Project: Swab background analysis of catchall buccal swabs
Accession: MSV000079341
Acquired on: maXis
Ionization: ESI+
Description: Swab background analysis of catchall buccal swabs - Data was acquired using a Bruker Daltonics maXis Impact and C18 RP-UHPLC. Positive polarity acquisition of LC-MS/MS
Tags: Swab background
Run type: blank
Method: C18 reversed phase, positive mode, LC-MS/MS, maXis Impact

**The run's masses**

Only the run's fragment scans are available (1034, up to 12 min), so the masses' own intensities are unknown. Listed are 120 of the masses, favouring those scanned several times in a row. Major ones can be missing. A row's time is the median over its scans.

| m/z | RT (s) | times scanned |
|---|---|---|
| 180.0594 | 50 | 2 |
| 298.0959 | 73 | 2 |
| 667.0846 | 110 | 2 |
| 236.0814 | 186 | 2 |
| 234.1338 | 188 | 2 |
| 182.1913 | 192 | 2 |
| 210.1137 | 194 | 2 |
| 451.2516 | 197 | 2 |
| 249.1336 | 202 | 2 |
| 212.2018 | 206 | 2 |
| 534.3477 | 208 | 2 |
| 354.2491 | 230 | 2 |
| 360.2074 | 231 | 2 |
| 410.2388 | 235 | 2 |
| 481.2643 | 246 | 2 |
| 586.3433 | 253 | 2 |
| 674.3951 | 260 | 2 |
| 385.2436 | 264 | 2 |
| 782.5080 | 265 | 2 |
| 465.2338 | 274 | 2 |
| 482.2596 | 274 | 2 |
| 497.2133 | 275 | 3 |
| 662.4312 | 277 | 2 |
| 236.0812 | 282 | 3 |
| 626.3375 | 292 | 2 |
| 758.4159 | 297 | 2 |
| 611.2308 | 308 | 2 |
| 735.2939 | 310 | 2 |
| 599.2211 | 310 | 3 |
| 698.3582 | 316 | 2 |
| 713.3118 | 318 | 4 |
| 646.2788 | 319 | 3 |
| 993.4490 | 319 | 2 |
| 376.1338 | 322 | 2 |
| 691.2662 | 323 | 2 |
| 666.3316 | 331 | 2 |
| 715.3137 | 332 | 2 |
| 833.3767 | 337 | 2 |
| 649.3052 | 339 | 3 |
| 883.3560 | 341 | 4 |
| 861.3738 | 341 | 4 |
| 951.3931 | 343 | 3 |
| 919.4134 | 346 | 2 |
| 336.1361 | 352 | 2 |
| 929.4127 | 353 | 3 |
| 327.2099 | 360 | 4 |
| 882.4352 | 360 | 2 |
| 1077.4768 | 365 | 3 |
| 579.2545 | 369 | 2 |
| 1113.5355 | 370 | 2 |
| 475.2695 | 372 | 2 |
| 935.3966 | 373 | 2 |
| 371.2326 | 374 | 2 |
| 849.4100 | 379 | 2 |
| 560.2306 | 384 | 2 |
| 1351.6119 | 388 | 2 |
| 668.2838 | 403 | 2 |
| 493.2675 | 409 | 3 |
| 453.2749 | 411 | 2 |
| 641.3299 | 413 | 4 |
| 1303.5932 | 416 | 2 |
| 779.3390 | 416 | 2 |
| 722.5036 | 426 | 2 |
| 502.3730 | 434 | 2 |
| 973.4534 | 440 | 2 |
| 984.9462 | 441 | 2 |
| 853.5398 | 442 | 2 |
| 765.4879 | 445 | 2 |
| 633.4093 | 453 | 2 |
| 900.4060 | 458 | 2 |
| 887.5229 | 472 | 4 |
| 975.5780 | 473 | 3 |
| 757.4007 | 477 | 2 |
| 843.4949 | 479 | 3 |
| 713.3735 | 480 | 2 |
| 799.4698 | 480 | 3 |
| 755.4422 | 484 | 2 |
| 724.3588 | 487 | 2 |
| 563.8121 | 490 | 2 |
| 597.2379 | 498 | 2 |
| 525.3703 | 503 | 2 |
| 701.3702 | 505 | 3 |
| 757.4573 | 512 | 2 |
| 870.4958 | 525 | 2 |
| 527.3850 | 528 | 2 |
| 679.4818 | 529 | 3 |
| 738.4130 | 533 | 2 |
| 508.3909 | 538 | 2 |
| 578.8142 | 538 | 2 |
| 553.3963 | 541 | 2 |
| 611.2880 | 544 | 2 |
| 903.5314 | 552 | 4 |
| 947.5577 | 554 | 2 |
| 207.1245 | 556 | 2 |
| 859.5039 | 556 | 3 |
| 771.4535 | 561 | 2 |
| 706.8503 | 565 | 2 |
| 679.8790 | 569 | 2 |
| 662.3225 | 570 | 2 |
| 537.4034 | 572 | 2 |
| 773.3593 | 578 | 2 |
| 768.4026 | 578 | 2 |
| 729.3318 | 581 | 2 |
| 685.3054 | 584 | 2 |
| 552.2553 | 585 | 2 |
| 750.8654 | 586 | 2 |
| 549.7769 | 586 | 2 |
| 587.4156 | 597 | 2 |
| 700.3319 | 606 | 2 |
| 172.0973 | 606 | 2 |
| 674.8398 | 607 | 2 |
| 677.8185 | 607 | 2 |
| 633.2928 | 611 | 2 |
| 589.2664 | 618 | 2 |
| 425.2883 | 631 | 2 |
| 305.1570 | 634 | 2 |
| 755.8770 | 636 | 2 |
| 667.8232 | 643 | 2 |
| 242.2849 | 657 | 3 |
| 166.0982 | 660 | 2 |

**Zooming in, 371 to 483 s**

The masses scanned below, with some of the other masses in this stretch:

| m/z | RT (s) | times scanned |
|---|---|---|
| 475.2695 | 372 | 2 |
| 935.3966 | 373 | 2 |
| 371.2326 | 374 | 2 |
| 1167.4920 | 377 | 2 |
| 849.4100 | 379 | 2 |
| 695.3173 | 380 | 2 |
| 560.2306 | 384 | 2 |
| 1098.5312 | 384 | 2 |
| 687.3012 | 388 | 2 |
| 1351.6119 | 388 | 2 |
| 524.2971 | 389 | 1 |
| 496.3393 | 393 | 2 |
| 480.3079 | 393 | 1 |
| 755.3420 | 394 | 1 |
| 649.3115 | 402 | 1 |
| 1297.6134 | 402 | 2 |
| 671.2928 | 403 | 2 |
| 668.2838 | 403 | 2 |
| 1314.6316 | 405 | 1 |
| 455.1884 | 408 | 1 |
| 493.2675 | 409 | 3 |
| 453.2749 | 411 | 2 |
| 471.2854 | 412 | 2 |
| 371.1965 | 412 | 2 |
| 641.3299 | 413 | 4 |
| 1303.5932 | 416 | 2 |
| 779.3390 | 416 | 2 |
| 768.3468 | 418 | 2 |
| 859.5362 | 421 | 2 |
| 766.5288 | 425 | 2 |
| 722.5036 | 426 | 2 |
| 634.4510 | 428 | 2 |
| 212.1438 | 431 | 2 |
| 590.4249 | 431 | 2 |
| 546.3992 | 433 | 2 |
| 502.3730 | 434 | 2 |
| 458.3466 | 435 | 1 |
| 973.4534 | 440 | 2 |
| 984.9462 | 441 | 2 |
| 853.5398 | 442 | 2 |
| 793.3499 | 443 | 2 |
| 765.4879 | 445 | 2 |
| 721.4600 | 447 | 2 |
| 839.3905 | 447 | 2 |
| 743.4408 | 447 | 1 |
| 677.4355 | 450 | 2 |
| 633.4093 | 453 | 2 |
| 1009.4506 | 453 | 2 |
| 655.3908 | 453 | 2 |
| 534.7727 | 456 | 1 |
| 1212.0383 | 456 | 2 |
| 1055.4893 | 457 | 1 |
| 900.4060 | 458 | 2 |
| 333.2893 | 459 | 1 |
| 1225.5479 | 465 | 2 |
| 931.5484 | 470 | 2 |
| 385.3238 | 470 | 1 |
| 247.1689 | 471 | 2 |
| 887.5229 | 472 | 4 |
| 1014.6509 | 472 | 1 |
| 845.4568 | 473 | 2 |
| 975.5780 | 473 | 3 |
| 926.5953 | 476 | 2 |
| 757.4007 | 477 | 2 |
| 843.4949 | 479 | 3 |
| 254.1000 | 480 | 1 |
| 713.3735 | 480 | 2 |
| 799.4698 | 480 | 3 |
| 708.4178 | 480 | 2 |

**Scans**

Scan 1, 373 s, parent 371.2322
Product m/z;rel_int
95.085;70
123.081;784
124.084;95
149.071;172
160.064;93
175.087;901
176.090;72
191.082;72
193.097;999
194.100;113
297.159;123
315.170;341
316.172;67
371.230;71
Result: Likely formula C22H30N2O3 ([M+H]+, ion C22H31N2O3+). Estimated probability 0.89.
Peak assignments: 95.085 C7H11+; 123.081 C8H11O+; 149.071 C8H9N2O+; 175.087 C10H11N2O+; 191.082 C10H11N2O2+; 193.097 C10H13N2O2+; 297.159 C18H21N2O2+ (C4H10O lost); 315.170 C18H23N2O3+ (C4H8 lost); 371.230 C22H31N2O3+ (precursor)

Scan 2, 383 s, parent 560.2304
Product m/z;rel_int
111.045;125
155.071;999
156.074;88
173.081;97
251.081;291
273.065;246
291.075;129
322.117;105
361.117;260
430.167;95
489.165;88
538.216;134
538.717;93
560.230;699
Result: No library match. Formula candidates: C25H38NO13+, score 0.20.

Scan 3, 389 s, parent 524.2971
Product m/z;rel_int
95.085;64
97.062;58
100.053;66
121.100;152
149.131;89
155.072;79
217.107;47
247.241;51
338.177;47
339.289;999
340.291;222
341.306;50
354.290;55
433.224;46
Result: Ion formula probably C24H47NO9P+. Estimated probability 0.89. Class: Glycerophospholipids.
Peak assignments: 95.085 C7H11+; 121.100 C9H13+; 149.131 C11H17+; 217.107 C10H17O5+; 247.241 C18H31+; 338.177 C14H29NO6P+; 339.289 C21H39O3+; 341.306 C21H41O3+

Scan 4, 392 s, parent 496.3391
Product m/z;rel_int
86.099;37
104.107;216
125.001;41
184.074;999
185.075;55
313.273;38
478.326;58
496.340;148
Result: LPC 16:0, C24H50NO7P, [M+H]+; lysophosphatidylcholine by its class-specific fragments.
Peak assignments: 104.107 C5H14NO+; 125.001 C2H6O4P+; 478.326 C24H49NO6P+ (H2O lost); 496.340 C24H51NO7P+ (precursor)

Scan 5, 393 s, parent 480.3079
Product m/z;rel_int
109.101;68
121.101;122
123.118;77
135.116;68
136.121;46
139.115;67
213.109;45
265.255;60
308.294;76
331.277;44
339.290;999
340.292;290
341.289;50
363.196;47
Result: LPE 18:1, C23H46NO7P, [M+H]+; lysophosphatidylethanolamine by its class-specific fragments.
Peak assignments: 109.101 C8H13+; 121.101 C9H13+; 123.118 C9H15+; 135.116 C10H15+; 265.255 C18H33O+; 308.294 C20H38NO+; 339.290 C21H39O3+

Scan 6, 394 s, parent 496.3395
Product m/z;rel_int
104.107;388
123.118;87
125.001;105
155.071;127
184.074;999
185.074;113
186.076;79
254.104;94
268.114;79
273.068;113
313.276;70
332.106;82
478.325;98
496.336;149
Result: lysophosphatidylcholine; LPC 16:0; C24H50NO7P; [M+H]+.
Peak assignments: 104.107 C5H14NO+; 123.118 C9H15+; 125.001 C2H6O4P+; 313.276 C19H37O3+; 478.325 C24H49NO6P+ (H2O lost); 496.336 C24H51NO7P+ (precursor)

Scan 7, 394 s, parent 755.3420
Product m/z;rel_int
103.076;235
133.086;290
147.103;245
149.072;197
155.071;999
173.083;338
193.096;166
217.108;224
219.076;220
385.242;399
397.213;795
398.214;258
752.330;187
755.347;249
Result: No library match. No formula scored well.

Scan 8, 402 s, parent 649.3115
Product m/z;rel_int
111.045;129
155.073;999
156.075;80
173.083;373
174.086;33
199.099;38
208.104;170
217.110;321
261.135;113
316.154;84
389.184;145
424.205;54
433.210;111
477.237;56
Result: Ion formula probably C30H49O15+. Estimated probability 0.66.
Possible structures for C30H48O15 [M+H]+ (probability): O=C1CCCCC(=O)OCCOCCOC(=O)CCCCC(=O)OCCOCCOC(=O)CCCCC(=O)OCCOCCO1 (in silico), p=0.22; something else, p=0.78
Peak assignments: 111.045 C6H7O2+; 173.083 C8H13O4+; 217.110 C10H17O5+; 261.135 C12H21O6+; 389.184 C18H29O9+; 433.210 C20H33O10+; 477.237 C22H37O11+

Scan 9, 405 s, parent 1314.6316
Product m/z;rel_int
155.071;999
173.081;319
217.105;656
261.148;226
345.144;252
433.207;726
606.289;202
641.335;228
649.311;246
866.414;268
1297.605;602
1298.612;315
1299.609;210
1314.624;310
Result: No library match. No formula scored well. Mass differences fit NH3 to 1297.605.

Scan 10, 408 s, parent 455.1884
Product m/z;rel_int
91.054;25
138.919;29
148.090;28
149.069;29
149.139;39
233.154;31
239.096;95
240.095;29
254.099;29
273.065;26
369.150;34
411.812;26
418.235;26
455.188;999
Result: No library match. No formula scored well. By mass alone: 149.139 C5H17N4O+.

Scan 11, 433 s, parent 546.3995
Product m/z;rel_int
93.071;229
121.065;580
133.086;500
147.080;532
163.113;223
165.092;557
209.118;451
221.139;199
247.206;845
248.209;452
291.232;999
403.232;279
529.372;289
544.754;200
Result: Likely formula C29H52O8 ([M+NH4]+, ion C29H56NO8+). Estimated probability 0.92.
Possible structures for C29H52O8 [M+NH4]+ (probability): CCCCCCCCCc1ccc(OCCOCCOCCOCCOCCOCCOCCO)cc1, p=0.20; CCCCCCC(C)(C)c1ccc(OCCOCCOCCOCCOCCOCCOCCO)cc1, p=0.17; something else, p=0.63
Peak assignments: 93.071 C7H9+; 121.065 C8H9O+; 147.080 C10H11O+; 163.113 C11H15O+; 165.092 C10H13O2+; 209.118 C12H17O3+; 247.206 C17H27O+; 291.232 C19H31O2+; 403.232 C20H35O8+; 529.372 C29H53O8+ (NH3 lost)

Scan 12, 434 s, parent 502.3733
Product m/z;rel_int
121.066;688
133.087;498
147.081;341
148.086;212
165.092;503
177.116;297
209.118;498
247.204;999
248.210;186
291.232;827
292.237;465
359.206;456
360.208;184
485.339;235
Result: Composition C27H52NO7+; not identified further. Estimated probability 0.97. Class: Benzene and substituted derivatives.
Peak assignments: 121.066 C8H9O+; 147.081 C10H11O+; 165.092 C10H13O2+; 209.118 C12H17O3+; 247.204 C17H27O+; 359.206 C18H31O7+

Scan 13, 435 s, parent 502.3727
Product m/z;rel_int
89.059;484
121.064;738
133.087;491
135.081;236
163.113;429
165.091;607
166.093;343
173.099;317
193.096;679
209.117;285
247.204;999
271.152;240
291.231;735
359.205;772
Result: Ion formula probably C27H52NO7+. Estimated probability 0.76.
Peak assignments: 121.064 C8H9O+; 135.081 C9H11O+; 163.113 C11H15O+; 165.091 C10H13O2+; 209.117 C12H17O3+; 247.204 C17H27O+; 271.152 C14H23O5+; 359.205 C18H31O7+

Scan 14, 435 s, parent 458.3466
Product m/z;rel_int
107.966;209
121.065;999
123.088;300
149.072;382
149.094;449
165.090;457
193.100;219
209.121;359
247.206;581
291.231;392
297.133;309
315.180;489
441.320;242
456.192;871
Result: Ion formula probably C25H48NO6+. Much of the strong signal is not assigned to this ion.

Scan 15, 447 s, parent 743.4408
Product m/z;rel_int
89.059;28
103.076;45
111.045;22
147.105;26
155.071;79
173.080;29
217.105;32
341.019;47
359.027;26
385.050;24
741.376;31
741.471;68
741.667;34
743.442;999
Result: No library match. No formula scored well. By mass alone: 89.059 C4H9O2+. Often a marker: 89.059 (polyethylene glycol unit); isomers are possible.

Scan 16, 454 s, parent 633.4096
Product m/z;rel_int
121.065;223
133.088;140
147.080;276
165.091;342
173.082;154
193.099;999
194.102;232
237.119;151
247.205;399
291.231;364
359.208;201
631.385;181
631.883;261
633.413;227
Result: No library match. No formula scored well.

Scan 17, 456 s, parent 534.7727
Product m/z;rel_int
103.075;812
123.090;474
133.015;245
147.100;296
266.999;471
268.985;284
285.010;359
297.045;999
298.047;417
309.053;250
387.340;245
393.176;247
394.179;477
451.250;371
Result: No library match. No formula scored well.

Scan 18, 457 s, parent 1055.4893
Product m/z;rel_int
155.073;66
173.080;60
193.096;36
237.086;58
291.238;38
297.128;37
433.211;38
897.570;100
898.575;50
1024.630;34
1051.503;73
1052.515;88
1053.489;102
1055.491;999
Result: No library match. No formula scored well.

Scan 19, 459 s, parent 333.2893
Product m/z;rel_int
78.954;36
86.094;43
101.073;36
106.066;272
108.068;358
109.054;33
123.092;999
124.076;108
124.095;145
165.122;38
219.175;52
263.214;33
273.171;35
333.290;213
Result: Likely formula C21H36N2O ([M+H]+, ion C21H37N2O+). Estimated probability 0.93. Class: Benzene and substituted derivatives.
Possible structures for C21H36N2O [M+H]+ (probability): N-(3-amino-4-methylphenyl)tetradecanamide, CCCCCCCCCCCCCC(=O)Nc1ccc(C)c(N)c1, p=0.15; CCCCCCCCCCCCCC(=O)Nc1cc(N)ccc1C (in silico), p=0.03; something else, p=0.82
Peak assignments: 106.066 C7H8N+; 123.092 C7H11N2+; 124.076 C7H10NO+; 219.175 C15H23O+; 333.290 C21H37N2O+ (precursor)

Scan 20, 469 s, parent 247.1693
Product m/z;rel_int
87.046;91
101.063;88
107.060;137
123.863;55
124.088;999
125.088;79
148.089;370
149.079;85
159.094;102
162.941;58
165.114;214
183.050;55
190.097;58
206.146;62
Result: Composition C16H23O2+; not identified further. Estimated probability 0.90.
Peak assignments: 87.046 C4H7O2+

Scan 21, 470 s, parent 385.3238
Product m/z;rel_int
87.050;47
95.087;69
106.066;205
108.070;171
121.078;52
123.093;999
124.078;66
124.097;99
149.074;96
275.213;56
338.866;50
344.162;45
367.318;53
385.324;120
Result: Likely formula C25H40N2O ([M+H]+, ion C25H41N2O+). Estimated probability 0.89.
Peak assignments: 95.087 C7H11+; 106.066 C7H8N+; 121.078 C7H9N2+; 123.093 C7H11N2+; 275.213 C17H27N2O+; 385.324 C25H41N2O+ (precursor)

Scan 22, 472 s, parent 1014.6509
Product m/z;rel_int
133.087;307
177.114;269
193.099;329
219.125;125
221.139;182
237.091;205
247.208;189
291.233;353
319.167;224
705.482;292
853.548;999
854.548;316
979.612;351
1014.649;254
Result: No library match. No formula scored well. Mass differences fit H2O + NH3 to 979.612.

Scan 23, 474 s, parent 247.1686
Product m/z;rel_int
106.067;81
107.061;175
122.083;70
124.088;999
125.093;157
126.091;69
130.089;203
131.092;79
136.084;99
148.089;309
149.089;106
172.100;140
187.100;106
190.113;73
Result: Ion formula probably C16H23O2+. Estimated probability 0.82.

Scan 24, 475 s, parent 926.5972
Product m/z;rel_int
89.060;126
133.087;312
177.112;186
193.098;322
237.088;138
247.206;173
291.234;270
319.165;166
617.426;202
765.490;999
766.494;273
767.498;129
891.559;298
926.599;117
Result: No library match. No formula scored well. Mass differences fit H2O + NH3 to 891.559. By mass alone: 89.060 C4H9O2+.

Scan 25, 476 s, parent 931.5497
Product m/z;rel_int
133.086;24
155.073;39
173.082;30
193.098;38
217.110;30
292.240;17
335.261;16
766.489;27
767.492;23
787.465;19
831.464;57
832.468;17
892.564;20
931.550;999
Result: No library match. No formula scored well.

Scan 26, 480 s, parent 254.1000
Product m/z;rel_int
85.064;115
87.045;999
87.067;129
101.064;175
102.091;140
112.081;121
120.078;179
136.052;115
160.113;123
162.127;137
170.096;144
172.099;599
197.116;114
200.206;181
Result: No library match. Formula candidates: C12H16NO5+, score 0.29. By mass alone: 87.045 C4H7O2+.

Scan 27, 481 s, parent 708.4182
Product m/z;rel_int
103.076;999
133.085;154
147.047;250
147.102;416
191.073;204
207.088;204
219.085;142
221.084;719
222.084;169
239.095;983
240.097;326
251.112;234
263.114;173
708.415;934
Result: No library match. No formula scored well.

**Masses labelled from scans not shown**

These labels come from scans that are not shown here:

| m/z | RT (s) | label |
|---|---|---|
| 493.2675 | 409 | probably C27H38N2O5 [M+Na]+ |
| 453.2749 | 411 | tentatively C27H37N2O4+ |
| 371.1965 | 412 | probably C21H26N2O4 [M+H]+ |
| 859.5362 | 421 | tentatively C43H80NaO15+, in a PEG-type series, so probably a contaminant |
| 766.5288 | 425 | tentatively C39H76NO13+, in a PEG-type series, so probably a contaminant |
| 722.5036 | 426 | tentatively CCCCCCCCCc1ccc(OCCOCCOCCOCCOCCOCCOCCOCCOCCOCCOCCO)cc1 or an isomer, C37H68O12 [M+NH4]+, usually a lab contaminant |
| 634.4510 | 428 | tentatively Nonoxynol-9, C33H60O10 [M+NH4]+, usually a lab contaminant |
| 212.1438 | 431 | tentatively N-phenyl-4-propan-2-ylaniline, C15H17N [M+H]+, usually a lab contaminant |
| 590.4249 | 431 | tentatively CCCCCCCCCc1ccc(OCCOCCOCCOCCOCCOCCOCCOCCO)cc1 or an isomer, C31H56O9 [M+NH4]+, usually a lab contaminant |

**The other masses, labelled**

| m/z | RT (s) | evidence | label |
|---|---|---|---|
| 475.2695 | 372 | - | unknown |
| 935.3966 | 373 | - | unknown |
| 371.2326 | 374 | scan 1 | probably C22H30N2O3 [M+H]+ |
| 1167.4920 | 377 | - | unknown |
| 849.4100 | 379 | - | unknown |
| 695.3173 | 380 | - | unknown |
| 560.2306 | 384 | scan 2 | unknown |
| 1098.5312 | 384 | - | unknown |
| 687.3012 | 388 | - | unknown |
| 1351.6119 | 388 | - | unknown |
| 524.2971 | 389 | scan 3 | tentatively C24H47NO9P+ |
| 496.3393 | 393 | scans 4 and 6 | LPC 16:0, C24H50NO7P [M+H]+ |
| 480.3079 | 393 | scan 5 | LPE 18:1, C23H46NO7P [M+H]+ |
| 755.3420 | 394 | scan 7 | unknown |
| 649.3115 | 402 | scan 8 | tentatively C30H49O15+ |
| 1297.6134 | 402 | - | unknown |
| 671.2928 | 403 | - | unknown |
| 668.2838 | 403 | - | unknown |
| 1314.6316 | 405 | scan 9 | unknown |
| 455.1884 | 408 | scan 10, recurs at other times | unknown (perhaps background, or a peak's tail) |
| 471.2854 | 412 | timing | probably [M+H]+ of the molecule that gives 493.2675 (C27H38N2O5) |
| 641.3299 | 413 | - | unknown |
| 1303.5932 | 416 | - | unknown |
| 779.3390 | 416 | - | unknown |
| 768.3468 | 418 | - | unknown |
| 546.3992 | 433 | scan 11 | probably C29H52O8 [M+NH4]+, in a PEG-type series, so probably a contaminant |
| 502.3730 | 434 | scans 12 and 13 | C27H52NO7+, in a PEG-type series, so probably a contaminant |
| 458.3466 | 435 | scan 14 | tentatively C25H48NO6+ (the spectrum may be mixed), in a PEG-type series, so probably a contaminant |
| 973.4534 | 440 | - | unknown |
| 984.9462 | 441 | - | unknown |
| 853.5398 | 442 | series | probably a PEG-type polymer or detergent, one of a series 44.026 Da apart in neutral mass |
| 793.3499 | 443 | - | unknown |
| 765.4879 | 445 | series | probably a PEG-type polymer or detergent, one of a series 44.026 Da apart in neutral mass |
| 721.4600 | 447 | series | probably a PEG-type polymer or detergent, one of a series 44.026 Da apart in neutral mass |
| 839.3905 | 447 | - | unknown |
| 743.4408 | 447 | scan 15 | unknown |
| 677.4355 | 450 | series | probably a PEG-type polymer or detergent, one of a series 44.026 Da apart in neutral mass |
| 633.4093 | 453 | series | probably a PEG-type polymer or detergent, one of a series 44.026 Da apart in neutral mass |
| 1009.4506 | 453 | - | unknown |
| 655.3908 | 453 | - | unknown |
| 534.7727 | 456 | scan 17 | unknown |
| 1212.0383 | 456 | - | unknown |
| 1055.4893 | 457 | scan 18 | unknown |
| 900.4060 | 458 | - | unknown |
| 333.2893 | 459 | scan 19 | probably C21H36N2O [M+H]+ |
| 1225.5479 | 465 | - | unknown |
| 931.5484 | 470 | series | probably a PEG-type polymer or detergent, one of a series 44.026 Da apart in neutral mass |
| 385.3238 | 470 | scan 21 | probably C25H40N2O [M+H]+ |
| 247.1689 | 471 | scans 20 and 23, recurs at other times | C16H23O2+ (perhaps background, or a peak's tail) |
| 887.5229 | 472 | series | probably a PEG-type polymer or detergent, one of a series 44.026 Da apart in neutral mass |
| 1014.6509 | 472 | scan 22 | unknown |
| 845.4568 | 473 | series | probably a PEG-type polymer or detergent, one of a series 44.026 Da apart in neutral mass |
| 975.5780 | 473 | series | probably a PEG-type polymer or detergent, one of a series 44.026 Da apart in neutral mass |
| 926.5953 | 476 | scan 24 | unknown |
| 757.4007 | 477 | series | probably a PEG-type polymer or detergent, one of a series 44.026 Da apart in neutral mass |
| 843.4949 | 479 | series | probably a PEG-type polymer or detergent, one of a series 44.026 Da apart in neutral mass |
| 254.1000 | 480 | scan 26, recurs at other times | unknown (perhaps background, or a peak's tail) |
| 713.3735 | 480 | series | probably a PEG-type polymer or detergent, one of a series 44.026 Da apart in neutral mass |
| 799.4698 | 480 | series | probably a PEG-type polymer or detergent, one of a series 44.026 Da apart in neutral mass |
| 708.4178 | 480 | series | probably a PEG-type polymer or detergent, one of a series 44.026 Da apart in neutral mass |

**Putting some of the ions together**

- At 409 s, 2 masses probably come from one molecule, C27H38N2O5: 493.2675 [M+Na]+ and 471.2854 [M+H]+.